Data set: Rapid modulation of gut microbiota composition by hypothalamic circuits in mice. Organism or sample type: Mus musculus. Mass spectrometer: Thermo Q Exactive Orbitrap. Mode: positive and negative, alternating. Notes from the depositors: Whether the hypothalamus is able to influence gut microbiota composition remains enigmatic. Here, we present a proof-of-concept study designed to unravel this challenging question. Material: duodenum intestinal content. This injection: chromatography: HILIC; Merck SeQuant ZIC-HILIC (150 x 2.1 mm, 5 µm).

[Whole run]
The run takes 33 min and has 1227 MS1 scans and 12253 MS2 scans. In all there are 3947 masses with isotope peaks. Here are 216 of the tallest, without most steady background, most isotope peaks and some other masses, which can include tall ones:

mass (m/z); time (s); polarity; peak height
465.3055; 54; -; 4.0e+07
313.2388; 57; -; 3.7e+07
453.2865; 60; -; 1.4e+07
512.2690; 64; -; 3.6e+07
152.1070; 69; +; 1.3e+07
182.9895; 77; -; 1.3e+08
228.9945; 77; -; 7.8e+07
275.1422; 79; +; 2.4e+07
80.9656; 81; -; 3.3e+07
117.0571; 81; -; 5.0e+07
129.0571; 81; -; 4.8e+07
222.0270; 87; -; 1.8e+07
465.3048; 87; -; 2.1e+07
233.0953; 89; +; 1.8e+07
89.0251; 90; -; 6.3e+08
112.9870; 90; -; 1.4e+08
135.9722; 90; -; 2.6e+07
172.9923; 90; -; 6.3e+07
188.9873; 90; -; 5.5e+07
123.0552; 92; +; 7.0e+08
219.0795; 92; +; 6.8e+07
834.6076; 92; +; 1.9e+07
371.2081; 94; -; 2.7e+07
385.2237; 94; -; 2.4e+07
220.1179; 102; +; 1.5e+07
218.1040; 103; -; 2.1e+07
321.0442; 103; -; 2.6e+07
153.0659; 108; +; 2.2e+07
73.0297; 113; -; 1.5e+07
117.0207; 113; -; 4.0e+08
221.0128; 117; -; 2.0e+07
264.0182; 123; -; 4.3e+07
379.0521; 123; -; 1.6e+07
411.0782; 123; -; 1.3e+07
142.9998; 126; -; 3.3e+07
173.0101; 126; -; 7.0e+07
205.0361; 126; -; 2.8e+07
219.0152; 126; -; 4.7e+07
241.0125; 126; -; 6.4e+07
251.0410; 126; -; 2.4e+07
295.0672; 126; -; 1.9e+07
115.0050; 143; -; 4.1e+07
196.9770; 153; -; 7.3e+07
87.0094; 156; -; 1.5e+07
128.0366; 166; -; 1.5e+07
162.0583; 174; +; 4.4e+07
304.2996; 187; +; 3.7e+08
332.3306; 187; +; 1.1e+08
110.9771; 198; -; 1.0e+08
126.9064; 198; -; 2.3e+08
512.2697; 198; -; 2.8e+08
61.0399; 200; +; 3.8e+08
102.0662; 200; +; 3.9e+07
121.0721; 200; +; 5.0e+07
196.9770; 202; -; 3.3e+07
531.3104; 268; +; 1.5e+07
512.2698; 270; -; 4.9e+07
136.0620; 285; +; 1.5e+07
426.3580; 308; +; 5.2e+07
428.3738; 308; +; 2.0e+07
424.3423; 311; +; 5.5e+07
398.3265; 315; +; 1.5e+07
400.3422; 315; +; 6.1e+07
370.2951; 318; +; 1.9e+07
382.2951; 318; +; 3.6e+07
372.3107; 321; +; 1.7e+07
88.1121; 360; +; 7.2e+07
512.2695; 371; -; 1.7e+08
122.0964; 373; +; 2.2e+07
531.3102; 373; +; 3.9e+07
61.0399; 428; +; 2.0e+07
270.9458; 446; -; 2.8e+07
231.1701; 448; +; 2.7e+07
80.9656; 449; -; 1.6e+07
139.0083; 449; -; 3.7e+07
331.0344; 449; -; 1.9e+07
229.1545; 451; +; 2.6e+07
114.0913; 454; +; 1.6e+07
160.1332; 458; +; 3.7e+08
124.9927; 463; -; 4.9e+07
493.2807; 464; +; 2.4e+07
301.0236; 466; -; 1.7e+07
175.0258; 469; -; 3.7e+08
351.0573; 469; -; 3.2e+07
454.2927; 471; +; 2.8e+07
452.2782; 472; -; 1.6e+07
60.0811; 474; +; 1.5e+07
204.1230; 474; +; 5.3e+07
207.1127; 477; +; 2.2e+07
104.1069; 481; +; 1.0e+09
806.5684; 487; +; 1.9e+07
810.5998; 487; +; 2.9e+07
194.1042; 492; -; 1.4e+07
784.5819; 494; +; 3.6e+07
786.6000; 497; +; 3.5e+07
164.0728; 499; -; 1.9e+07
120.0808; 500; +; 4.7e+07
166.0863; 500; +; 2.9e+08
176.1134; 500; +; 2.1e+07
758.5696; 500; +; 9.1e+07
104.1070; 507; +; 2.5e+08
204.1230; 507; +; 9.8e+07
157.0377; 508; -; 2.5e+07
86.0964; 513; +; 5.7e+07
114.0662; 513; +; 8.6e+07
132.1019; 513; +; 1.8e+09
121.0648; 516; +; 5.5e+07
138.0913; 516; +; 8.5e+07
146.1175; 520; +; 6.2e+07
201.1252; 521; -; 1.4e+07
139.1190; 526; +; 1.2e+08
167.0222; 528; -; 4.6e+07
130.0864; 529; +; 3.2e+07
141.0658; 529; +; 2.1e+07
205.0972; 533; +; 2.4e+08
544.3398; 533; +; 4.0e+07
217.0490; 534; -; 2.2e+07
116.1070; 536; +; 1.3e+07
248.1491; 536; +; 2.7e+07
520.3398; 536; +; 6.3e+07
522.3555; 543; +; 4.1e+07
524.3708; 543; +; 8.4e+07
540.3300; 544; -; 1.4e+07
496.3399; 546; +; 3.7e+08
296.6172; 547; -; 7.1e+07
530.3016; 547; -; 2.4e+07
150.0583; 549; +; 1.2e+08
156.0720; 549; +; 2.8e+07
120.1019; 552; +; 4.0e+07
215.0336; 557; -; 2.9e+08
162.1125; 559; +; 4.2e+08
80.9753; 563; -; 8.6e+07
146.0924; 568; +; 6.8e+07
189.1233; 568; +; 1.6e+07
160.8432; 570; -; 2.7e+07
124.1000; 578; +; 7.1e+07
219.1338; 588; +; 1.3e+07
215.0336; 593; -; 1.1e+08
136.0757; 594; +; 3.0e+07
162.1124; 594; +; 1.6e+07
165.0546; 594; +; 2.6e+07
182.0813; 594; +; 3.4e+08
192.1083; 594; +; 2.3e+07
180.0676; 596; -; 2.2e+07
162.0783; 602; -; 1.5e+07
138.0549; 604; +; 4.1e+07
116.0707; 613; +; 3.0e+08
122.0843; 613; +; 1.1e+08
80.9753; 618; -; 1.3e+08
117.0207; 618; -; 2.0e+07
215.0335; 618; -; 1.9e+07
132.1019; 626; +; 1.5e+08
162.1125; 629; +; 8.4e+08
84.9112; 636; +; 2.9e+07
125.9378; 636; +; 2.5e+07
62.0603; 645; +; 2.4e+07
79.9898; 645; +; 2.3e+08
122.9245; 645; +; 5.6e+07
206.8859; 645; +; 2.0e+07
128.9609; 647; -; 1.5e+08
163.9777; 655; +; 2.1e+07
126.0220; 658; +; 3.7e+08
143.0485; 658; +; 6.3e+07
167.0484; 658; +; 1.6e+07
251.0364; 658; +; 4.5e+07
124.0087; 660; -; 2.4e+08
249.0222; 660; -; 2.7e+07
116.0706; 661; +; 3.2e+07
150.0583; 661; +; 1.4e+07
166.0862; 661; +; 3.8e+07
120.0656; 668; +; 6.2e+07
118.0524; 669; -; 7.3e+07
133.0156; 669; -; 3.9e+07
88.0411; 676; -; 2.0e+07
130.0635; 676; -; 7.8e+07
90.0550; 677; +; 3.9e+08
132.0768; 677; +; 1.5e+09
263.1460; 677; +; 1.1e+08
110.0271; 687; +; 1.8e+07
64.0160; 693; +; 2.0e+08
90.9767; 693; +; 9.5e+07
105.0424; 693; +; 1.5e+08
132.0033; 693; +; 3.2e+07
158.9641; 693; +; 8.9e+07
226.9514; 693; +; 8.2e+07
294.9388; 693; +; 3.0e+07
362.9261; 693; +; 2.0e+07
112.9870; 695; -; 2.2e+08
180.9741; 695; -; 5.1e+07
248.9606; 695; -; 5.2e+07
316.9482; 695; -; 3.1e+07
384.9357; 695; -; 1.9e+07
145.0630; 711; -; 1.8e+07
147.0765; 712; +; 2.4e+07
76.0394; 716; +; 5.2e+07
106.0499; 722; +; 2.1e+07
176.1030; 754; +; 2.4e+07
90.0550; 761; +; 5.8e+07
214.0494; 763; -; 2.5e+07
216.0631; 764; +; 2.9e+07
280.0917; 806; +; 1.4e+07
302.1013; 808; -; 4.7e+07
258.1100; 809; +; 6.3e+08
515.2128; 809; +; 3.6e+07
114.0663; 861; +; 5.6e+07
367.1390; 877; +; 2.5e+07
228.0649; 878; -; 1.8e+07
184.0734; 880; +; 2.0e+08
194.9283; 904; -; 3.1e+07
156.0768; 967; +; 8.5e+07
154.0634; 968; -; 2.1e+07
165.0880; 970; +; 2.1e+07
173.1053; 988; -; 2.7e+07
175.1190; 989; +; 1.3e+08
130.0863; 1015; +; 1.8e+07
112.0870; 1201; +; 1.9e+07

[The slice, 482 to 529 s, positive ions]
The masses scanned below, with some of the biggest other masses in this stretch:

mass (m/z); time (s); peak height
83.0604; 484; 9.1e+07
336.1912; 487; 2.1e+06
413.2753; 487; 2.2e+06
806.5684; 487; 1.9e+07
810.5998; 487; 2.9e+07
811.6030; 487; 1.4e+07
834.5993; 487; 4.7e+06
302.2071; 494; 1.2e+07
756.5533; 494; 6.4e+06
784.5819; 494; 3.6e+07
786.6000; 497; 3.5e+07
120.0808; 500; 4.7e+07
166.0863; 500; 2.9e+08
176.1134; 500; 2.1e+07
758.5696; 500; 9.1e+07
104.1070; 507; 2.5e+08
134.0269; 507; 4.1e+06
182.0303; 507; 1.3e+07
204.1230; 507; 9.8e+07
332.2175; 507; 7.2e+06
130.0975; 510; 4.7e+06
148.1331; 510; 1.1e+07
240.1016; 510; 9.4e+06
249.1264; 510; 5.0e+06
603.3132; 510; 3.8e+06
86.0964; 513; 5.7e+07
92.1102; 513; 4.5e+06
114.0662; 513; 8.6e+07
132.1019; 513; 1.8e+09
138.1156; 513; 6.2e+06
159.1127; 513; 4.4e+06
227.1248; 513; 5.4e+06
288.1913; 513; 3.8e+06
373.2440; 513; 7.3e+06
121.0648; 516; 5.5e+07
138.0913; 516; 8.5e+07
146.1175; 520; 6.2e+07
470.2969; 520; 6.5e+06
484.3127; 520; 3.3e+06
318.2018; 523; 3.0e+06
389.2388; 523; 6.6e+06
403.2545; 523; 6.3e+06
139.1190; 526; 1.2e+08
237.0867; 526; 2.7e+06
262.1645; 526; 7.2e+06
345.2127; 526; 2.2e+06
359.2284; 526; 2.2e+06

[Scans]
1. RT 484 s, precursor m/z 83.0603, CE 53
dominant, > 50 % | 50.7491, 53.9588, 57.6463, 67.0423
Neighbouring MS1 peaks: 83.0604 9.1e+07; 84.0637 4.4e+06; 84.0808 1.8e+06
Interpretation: The ion is C4H7N2+. This scan alone may not settle the call. Much of the strong signal is not assigned to this ion.

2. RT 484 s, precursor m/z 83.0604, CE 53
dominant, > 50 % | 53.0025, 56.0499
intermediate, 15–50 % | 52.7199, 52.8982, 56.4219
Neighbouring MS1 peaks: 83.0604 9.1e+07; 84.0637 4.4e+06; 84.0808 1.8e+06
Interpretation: Ion C4H7N2+, likely [M+H]+ of C4H6N2; structure open. Much of the strong signal is not assigned to this ion.

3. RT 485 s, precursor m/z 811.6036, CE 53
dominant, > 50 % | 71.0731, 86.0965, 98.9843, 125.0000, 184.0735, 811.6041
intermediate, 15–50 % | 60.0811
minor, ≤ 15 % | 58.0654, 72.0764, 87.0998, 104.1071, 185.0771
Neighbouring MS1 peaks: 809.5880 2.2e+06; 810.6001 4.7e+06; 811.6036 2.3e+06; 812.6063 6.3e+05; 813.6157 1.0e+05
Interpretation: Probably PC 38:4, C46H84NO8P, as [M+H]+. What was isolated is the M+1 isotope of that ion.

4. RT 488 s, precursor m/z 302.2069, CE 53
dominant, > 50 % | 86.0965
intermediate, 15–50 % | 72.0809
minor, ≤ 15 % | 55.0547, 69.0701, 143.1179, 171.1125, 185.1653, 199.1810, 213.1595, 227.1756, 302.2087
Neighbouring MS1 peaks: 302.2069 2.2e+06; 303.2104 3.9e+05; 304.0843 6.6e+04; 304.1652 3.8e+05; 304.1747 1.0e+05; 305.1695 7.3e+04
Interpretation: Tentatively Ile-Val-Ala, CCC(C)C(N)C(=O)NC(C(=O)NC(C)C(=O)O)C(C)C or a related isomer (C14H27N3O4, [M+H]+).
Candidates for C14H27N3O4 [M+H]+, with the chance of each: Ile-Val-Ala, CCC(C)C(N)C(=O)NC(C(=O)NC(C)C(=O)O)C(C)C (0.24); Val-Ile-Ala, CCC(C)C(NC(=O)C(N)C(C)C)C(=O)NC(C)C(=O)O (0.04); Leu-Val-Ala, CC(C)CC(N)C(=O)NC(C(=O)NC(C)C(=O)O)C(C)C (0.03); something else (0.69)
Fragment ions: 55.0547 = C4H7+; 69.0701 = C5H9+; 72.0809 = C4H10N+; 86.0965 = C5H12N+; 143.1179 = C7H15N2O+ (loss of C7H13NO3); 171.1125 = C8H15N2O2+ (loss of C6H13NO2); 185.1653 = C10H21N2O+ (loss of C4H7NO3); 199.1810 = C11H23N2O+ (loss of C3H5NO3); 213.1595 = C11H21N2O2+ (loss of C3H7NO2); 227.1756 = C12H23N2O2+ (loss of C2H5NO2); 302.2087 = C14H28N3O4+ (precursor)

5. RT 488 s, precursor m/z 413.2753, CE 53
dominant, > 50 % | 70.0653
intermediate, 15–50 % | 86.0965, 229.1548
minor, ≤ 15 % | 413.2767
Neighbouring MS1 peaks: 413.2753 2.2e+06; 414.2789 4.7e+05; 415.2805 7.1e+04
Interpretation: Ion C20H37N4O5+, likely [M+H]+ of C20H36N4O5; structure open. Class: Polypeptides. This scan alone may not settle the call.
Fragment ions: 70.0653 = C4H8N+; 86.0965 = C5H12N+; 229.1548 = C11H21N2O3+ (loss of C9H16N2O2); 413.2767 = C20H37N4O5+ (precursor)

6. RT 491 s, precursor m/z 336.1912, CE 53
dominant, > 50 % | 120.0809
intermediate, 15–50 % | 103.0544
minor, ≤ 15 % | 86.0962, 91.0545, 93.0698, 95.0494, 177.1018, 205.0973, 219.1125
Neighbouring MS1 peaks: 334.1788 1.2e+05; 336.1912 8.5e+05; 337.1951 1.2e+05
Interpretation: Ion C17H26N3O4+, likely [M+H]+ of C17H25N3O4; structure open. Class: Polypeptides.
Candidates for C17H25N3O4 [M+H]+, with the chance of each: Phe-Gly-Leu, CC(C)CC(NC(=O)CNC(=O)C(N)Cc1ccccc1)C(=O)O (0.46); Phe-Gly-Ile, CCC(C)C(NC(=O)CNC(=O)C(N)Cc1ccccc1)C(=O)O (0.05); something else (0.49)
Fragment ions: 86.0962 = C5H12N+; 91.0545 = C7H7+; 93.0698 = C7H9+; 95.0494 = C6H7O+; 103.0544 = C8H7+; 120.0809 = C8H10N+; 177.1018 = C10H13N2O+ (loss of C7H13NO3); 205.0973 = C11H13N2O2+ (loss of C6H13NO2); 219.1125 = C12H15N2O2+ (loss of C5H11NO2)

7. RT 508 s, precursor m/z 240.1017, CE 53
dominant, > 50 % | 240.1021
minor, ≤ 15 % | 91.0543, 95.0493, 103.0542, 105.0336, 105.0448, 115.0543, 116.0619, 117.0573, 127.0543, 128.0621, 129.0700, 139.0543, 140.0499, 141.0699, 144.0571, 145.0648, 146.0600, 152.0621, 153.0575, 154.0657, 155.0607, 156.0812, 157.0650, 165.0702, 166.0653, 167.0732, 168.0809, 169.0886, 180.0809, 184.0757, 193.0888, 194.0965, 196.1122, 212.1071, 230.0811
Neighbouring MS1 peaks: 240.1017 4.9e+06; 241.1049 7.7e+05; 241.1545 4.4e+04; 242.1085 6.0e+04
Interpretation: The ion is C15H14NO2+.
Fragment ions: 91.0543 = C7H7+ (loss of C8H7NO2); 95.0493 = C6H7O+ (loss of C9H7NO); 103.0542 = C8H7+ (loss of C7H7NO2); 105.0336 = C7H5O+ (loss of C8H9NO); 115.0543 = C9H7+ (loss of C6H7NO2); 127.0543 = C10H7+ (loss of C5H7NO2); 128.0621 = C10H8+•; 129.0700 = C10H9+ (loss of C5H5NO2); 139.0543 = C11H7+ (loss of C4H7NO2); 140.0499 = C10H6N+ (loss of C5H8O2); 141.0699 = C11H9+ (loss of C4H5NO2); 144.0571 = C10H8O+•; 145.0648 = C10H9O+ (loss of C5H5NO); 146.0600 = C9H8NO+ (loss of C6H6O); 152.0621 = C12H8+•; 154.0657 = C11H8N+ (loss of C4H6O2); 156.0812 = C11H10N+ (loss of C4H4O2); 157.0650 = C11H9O+ (loss of C4H5NO); 165.0702 = C13H9+ (loss of C2H5NO2); 166.0653 = C12H8N+ (loss of C3H6O2); 167.0732 = C12H9N+•; 168.0809 = C12H10N+ (loss of C3H4O2); 169.0886 = C12H11N+•; 180.0809 = C13H10N+ (loss of C2H4O2); 184.0757 = C12H10NO+ (loss of C3H4O); 193.0888 = C14H11N+•; 194.0965 = C14H12N+ (loss of CH2O2); 196.1122 = C14H14N+ (loss of CO2); 212.1071 = C14H14NO+ (loss of CO); 240.1021 = C15H14NO2+ (precursor)

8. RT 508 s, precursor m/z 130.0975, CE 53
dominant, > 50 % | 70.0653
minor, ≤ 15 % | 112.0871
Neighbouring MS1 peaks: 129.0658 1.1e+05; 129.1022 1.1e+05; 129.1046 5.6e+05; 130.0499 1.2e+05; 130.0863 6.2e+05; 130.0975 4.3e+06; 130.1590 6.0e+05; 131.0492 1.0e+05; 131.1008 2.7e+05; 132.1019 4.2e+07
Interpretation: Ion C5H12N3O+, likely [M+H]+ of C5H11N3O; structure open.
Candidates for C5H11N3O [M+H]+, with the chance of each: 4-guanidinobutanal, N=C(N)NCCCC=O (0.30); 2-hydroxypyrrolidine-1-carboximidamide, N=C(N)N1CCCC1O (0.15); something else (0.55)
Fragment ions: 70.0653 = C4H8N+ (loss of CH4N2O); 112.0871 = C5H10N3+ (loss of H2O)

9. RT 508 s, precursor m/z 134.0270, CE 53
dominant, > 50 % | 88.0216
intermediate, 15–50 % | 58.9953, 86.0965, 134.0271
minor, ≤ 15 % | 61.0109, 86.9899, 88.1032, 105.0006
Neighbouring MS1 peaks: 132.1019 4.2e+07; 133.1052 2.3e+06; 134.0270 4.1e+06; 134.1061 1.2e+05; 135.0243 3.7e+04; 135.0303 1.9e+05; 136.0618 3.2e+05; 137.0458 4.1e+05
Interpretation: C4H7NO2S, [M+H]+: Thiazolidine-4-carboxylic acid or an isomer (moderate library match). O=C(O)C1CSCN1.
Fragment ions: 58.9953 = C2H3S+ (loss of C2H5NO2); 61.0109 = C2H5S+ (loss of C2H3NO2); 86.9899 = C3H3OS+ (loss of CH5NO); 88.0216 = C3H6NS+ (loss of CH2O2); 105.0006 = C3H5O2S+ (loss of CH3N); 134.0271 = C4H8NO2S+ (precursor)

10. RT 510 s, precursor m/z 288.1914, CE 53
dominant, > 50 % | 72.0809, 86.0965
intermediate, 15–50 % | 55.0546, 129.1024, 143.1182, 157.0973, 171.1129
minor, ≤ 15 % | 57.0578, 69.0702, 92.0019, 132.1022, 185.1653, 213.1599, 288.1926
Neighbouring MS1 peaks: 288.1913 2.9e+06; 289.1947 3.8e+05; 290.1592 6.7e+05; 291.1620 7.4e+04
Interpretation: Ion C13H26N3O4+, likely [M+H]+ of C13H25N3O4; structure open.
Candidates for C13H25N3O4 [M+H]+, with the chance of each: Val-Gly-Ile, CCC(C)C(NC(=O)CNC(=O)C(N)C(C)C)C(=O)O (0.36); Val-Gly-Leu, CC(C)CC(NC(=O)CNC(=O)C(N)C(C)C)C(=O)O (0.09); something else (0.55)
Fragment ions: 55.0546 = C4H7+; 69.0702 = C5H9+; 72.0809 = C4H10N+; 86.0965 = C5H12N+; 129.1024 = C6H13N2O+ (loss of C7H13NO3); 132.1022 = C6H14NO2+ (loss of C7H12N2O2); 143.1182 = C7H15N2O+ (loss of C6H11NO3); 157.0973 = C7H13N2O2+ (loss of C6H13NO2); 171.1129 = C8H15N2O2+ (loss of C5H11NO2); 185.1653 = C10H21N2O+ (loss of C3H5NO3); 213.1599 = C11H21N2O2+ (loss of C2H5NO2); 288.1926 = C13H26N3O4+ (precursor)

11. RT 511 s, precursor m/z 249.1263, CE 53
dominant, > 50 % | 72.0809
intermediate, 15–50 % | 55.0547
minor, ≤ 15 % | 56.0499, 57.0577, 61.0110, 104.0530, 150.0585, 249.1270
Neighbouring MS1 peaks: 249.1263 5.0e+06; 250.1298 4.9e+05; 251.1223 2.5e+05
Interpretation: Level 2: C10H20N2O3S | [M+H]+ | CSCCC(NC(=O)C(N)C(C)C)C(=O)O. Compound class: Organic acids and derivatives > Carboxylic acids and derivatives.
Fragment ions: 55.0547 = C4H7+ (loss of C6H14N2O3S); 56.0499 = C3H6N+ (loss of C7H15NO3S); 72.0809 = C4H10N+ valine immonium; 104.0530 = C4H10NS+ (loss of C6H11NO3); 150.0585 = C5H12NO2S+ (loss of C5H9NO); 249.1270 = C10H21N2O3S+ (precursor)

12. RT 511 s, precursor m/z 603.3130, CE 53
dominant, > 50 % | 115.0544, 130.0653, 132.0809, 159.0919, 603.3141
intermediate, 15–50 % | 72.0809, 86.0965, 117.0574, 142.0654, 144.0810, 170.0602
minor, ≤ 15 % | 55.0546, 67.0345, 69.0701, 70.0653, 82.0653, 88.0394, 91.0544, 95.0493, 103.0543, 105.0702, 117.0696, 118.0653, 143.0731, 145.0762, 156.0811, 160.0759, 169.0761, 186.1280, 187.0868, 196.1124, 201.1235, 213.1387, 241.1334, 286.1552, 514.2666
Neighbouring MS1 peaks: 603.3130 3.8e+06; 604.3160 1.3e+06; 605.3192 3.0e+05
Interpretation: Low-mass fragments fit 159.0919 C10H11N2+, 156.0811 C11H10N+, 145.0762 C9H9N2+, 144.0810 C10H10N+, 142.0654 C10H8N+, 132.0809 C9H10N+, 130.0653 C9H8N+, 118.0653 C8H8N+, 117.0696 C9H9+, 115.0544 C9H7+, 105.0702 C8H9+, 103.0543 C8H7+, 95.0493 C6H7O+, 91.0544 C7H7+, 88.0394 C3H6NO2+, 86.0965 C5H12N+, 82.0653 C5H8N+, 72.0809 C4H10N+, 69.0701 C5H9+, 55.0546 C4H7+. Possible markers: 159.0919 (tryptophan immonium), 130.0653 (indole methylene), 86.0965 (leucine or isoleucine immonium). Ranked ion formulas (unconfirmed): C28H47N2O12+, score 0.36.

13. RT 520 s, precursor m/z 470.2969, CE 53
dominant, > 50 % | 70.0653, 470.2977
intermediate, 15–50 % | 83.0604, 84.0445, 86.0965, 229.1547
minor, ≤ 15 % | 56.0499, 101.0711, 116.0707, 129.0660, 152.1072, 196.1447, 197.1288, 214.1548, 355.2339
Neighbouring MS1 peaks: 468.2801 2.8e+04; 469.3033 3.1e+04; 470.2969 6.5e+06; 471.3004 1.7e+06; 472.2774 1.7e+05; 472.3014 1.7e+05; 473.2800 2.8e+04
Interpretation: Ion C22H40N5O6+, likely [M+H]+ of C22H39N5O6; structure open.
Candidates for C22H39N5O6 [M+H]+, with the chance of each: Gln-Leu-Leu-Pro, CC(C)CC(NC(=O)C(N)CCC(N)=O)C(=O)NC(CC(C)C)C(=O)N1CCCC1C(=O)O (0.23); something else (0.77)
Fragment ions: 56.0499 = C3H6N+; 70.0653 = C4H8N+; 83.0604 = C4H7N2+; 84.0445 = C4H6NO+; 86.0965 = C5H12N+; 101.0711 = C4H9N2O+; 116.0707 = C5H10NO2+; 129.0660 = C5H9N2O2+; 152.1072 = C9H14NO+; 196.1447 = C10H18N3O+; 197.1288 = C10H17N2O2+; 214.1548 = C10H20N3O2+; 229.1547 = C11H21N2O3+; 355.2339 = C17H31N4O4+ (loss of C5H9NO2); 470.2977 = C22H40N5O6+ (precursor)

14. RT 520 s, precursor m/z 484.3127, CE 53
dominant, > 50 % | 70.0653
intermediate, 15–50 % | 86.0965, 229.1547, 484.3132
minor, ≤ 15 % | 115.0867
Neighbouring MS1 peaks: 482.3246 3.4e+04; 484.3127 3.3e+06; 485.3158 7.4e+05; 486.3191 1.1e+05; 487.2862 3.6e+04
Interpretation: The ion is C23H42N5O6+. Class: Polypeptides.
Fragment ions: 70.0653 = C4H8N+; 86.0965 = C5H12N+; 115.0867 = C5H11N2O+; 229.1547 = C11H21N2O3+; 484.3132 = C23H42N5O6+ (precursor)

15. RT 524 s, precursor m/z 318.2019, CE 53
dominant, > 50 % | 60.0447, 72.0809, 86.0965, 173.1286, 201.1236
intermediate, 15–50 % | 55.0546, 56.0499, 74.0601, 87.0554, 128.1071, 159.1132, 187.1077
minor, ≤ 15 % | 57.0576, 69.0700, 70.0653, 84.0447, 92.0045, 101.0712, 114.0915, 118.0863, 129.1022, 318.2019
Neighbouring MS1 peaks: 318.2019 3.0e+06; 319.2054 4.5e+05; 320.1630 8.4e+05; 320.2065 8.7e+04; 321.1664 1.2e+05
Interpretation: Ion C14H28N3O5+, likely [M+H]+ of C14H27N3O5; structure open.
Fragment ions: 55.0546 = C4H7+; 56.0499 = C3H6N+; 60.0447 = C2H6NO+; 69.0700 = C5H9+; 70.0653 = C4H8N+; 72.0809 = C4H10N+; 74.0601 = C3H8NO+; 84.0447 = C4H6NO+; 86.0965 = C5H12N+; 87.0554 = C3H7N2O+; 101.0712 = C4H9N2O+; 114.0915 = C6H12NO+; 118.0863 = C5H12NO2+; 128.1071 = C7H14NO+ (loss of C7H14N2O4); 129.1022 = C6H13N2O+ (loss of C8H15NO4); 159.1132 = C7H15N2O2+ (loss of C7H13NO3); 173.1286 = C8H17N2O2+ (loss of C6H11NO3); 187.1077 = C8H15N2O3+ (loss of C6H13NO2); 201.1236 = C9H17N2O3+ (loss of C5H11NO2); 318.2019 = C14H28N3O5+ (precursor)

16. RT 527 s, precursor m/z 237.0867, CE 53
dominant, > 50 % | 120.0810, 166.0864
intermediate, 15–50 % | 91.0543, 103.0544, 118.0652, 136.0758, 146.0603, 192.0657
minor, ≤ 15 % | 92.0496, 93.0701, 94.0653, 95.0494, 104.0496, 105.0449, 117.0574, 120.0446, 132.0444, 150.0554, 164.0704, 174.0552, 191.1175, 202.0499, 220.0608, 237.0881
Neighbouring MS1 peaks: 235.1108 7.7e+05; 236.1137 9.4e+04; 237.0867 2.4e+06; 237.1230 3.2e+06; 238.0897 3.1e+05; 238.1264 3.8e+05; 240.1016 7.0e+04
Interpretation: Ion C11H13N2O4+, likely [M+H]+ of C11H12N2O4; structure open.
Candidates for C11H12N2O4 [M+H]+, with the chance of each: Formylkynurenine, NC(CC(=O)c1ccccc1NC=O)C(=O)O (0.11); something else (0.89)
Fragment ions: 91.0543 = C7H7+ (loss of C4H6N2O4); 92.0496 = C6H6N+ (loss of C5H7NO4); 93.0701 = C7H9+ (loss of C4H4N2O4); 94.0653 = C6H8N+ (loss of C5H5NO4); 95.0494 = C6H7O+ (loss of C5H6N2O3); 103.0544 = C8H7+ (loss of C3H6N2O4); 104.0496 = C7H6N+ (loss of C4H7NO4); 105.0449 = C6H5N2+ (loss of C5H8O4); 118.0652 = C8H8N+ (loss of C3H5NO4); 120.0446 = C7H6NO+ (loss of C4H7NO3); 120.0810 = C8H10N+ (loss of C3H3NO4); 132.0444 = C8H6NO+ (loss of C3H7NO3); 136.0758 = C8H10NO+ (loss of C3H3NO3); 146.0603 = C9H8NO+ (loss of C2H5NO3); 150.0554 = C8H8NO2+ (loss of C3H5NO2); 164.0704 = C9H10NO2+ (loss of C2H3NO2); 166.0864 = C9H12NO2+ (loss of C2HNO2); 174.0552 = C10H8NO2+ (loss of CH5NO2); 192.0657 = C10H10NO3+ (loss of CH3NO); 202.0499 = C11H8NO3+ (loss of H2O + NH3); 220.0608 = C11H10NO4+ (loss of NH3); 237.0881 = C11H13N2O4+ (precursor)

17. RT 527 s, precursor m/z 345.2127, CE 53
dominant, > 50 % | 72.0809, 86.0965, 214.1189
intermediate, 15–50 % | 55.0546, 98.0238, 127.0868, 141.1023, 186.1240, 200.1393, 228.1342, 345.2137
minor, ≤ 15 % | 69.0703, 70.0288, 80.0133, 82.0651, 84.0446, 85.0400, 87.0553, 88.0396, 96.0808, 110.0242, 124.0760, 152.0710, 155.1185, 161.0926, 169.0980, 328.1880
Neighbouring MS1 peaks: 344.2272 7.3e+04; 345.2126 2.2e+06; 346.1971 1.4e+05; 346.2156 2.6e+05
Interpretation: Ion C15H29N4O5+, likely [M+H]+ of C15H28N4O5; structure open.
Candidates for C15H28N4O5 [M+H]+, with the chance of each: Asn-Val-Ile, CCC(C)C(NC(=O)C(NC(=O)C(N)CC(N)=O)C(C)C)C(=O)O (0.11); Asn-Val-Leu, CC(C)CC(NC(=O)C(NC(=O)C(N)CC(N)=O)C(C)C)C(=O)O (0.05); something else (0.84)
Fragment ions: 55.0546 = C4H7+; 69.0703 = C5H9+; 70.0288 = C3H4NO+; 72.0809 = C4H10N+; 80.0133 = C4H2NO+; 82.0651 = C5H8N+; 84.0446 = C4H6NO+; 85.0400 = C3H5N2O+; 86.0965 = C5H12N+; 87.0553 = C3H7N2O+; 88.0396 = C3H6NO2+; 96.0808 = C6H10N+; 98.0238 = C4H4NO2+; 110.0242 = C5H4NO2+; 124.0760 = C7H10NO+; 127.0868 = C6H11N2O+; 141.1023 = C7H13N2O+; 152.0710 = C8H10NO2+ (loss of C7H19N3O3); 155.1185 = C8H15N2O+ (loss of C7H14N2O4); 161.0926 = C6H13N2O3+ (loss of C9H16N2O2); 169.0980 = C8H13N2O2+ (loss of C7H16N2O3); 186.1240 = C8H16N3O2+ (loss of C7H13NO3); 200.1393 = C9H18N3O2+ (loss of C6H11NO3); 214.1189 = C9H16N3O3+ (loss of C6H13NO2); 228.1342 = C10H18N3O3+ (loss of C5H11NO2); 328.1880 = C15H26N3O5+ (loss of NH3); 345.2137 = C15H29N4O5+ (precursor)

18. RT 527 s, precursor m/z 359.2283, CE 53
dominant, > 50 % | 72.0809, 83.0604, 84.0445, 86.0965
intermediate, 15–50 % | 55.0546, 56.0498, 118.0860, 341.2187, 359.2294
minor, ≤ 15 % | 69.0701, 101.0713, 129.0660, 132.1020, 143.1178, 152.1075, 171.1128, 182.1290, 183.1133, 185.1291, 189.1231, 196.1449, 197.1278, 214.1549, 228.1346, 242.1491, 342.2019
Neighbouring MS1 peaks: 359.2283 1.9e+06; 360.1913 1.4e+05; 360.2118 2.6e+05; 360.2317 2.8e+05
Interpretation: Tentatively Gln-Val-Leu, CC(C)CC(NC(=O)C(NC(=O)C(N)CCC(N)=O)C(C)C)C(=O)O or a related isomer (C16H30N4O5, [M+H]+).
Candidates for C16H30N4O5 [M+H]+, with the chance of each: Gln-Val-Leu, CC(C)CC(NC(=O)C(NC(=O)C(N)CCC(N)=O)C(C)C)C(=O)O (0.26); Gln-Val-Ile, CCC(C)C(NC(=O)C(NC(=O)C(N)CCC(N)=O)C(C)C)C(=O)O (0.07); something else (0.67)
Fragment ions: 55.0546 = C4H7+; 56.0498 = C3H6N+; 69.0701 = C5H9+; 72.0809 = C4H10N+; 83.0604 = C4H7N2+; 84.0445 = C4H6NO+; 86.0965 = C5H12N+; 101.0713 = C4H9N2O+; 118.0860 = C5H12NO2+; 129.0660 = C5H9N2O2+; 132.1020 = C6H14NO2+; 143.1178 = C7H15N2O+; 152.1075 = C9H14NO+; 171.1128 = C8H15N2O2+ (loss of C8H16N2O3); 182.1290 = C9H16N3O+ (loss of C7H15NO4); 183.1133 = C9H15N2O2+ (loss of C7H16N2O3); 185.1291 = C9H17N2O2+ (loss of C7H14N2O3); 189.1231 = C8H17N2O3+ (loss of C8H14N2O2); 196.1449 = C10H18N3O+ (loss of C6H13NO4); 197.1278 = C10H17N2O2+ (loss of C6H14N2O3); 214.1549 = C10H20N3O2+ (loss of C6H11NO3); 228.1346 = C10H18N3O3+ (loss of C6H13NO2); 341.2187 = C16H29N4O4+ (loss of H2O); 342.2019 = C16H28N3O5+ (loss of NH3); 359.2294 = C16H31N4O5+ (precursor)

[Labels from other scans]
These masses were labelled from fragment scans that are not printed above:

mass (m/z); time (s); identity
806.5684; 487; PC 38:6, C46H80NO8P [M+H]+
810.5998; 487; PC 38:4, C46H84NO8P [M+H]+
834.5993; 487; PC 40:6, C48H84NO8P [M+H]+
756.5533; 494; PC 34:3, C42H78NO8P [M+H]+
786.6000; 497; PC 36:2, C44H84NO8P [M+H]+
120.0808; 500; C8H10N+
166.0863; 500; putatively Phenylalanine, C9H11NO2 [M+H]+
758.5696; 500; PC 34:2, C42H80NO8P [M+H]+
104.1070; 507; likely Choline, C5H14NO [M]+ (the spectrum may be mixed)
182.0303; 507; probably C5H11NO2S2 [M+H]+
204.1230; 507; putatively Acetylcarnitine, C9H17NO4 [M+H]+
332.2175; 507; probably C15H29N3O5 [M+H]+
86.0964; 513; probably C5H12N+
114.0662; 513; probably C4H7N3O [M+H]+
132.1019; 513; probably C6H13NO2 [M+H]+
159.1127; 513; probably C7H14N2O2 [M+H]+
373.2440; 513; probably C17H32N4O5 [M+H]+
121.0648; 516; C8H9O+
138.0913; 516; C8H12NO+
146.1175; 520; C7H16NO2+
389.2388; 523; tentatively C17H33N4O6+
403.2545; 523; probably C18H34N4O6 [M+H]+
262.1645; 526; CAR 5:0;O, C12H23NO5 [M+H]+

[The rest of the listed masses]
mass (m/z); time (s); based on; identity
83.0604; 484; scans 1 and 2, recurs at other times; probably C4H6N2 [M+H]+ (the spectrum may be mixed) (perhaps background, or a peak's tail)
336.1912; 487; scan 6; probably C17H25N3O4 [M+H]+
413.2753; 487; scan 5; probably C20H36N4O5 [M+H]+
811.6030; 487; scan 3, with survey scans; probably an isotope peak of 810.5998
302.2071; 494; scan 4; tentatively Ile-Val-Ala or an isomer, C14H27N3O4 [M+H]+
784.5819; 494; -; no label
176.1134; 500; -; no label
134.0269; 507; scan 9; tentatively Thiazolidine-4-carboxylic acid or an isomer, C4H7NO2S [M+H]+
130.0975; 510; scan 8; probably C5H11N3O [M+H]+
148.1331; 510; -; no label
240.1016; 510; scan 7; C15H14NO2+
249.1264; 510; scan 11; putatively CSCCC(NC(=O)C(N)C(C)C)C(=O)O, C10H20N2O3S [M+H]+
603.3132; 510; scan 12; no label
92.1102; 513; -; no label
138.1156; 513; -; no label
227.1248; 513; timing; probably [2M+H]+ of the molecule that gives 114.0662 (C4H7N3O)
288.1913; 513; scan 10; probably C13H25N3O4 [M+H]+
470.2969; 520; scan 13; probably C22H39N5O6 [M+H]+
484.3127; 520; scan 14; C23H42N5O6+
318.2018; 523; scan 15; probably C14H27N3O5 [M+H]+
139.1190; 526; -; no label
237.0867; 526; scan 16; probably C11H12N2O4 [M+H]+
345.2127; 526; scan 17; probably C15H28N4O5 [M+H]+
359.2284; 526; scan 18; tentatively Gln-Val-Leu or an isomer, C16H30N4O5 [M+H]+

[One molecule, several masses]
- At 513 s, 2 masses probably come from one molecule, C4H7N3O: 114.0662 [M+H]+ and 227.1248 [2M+H]+.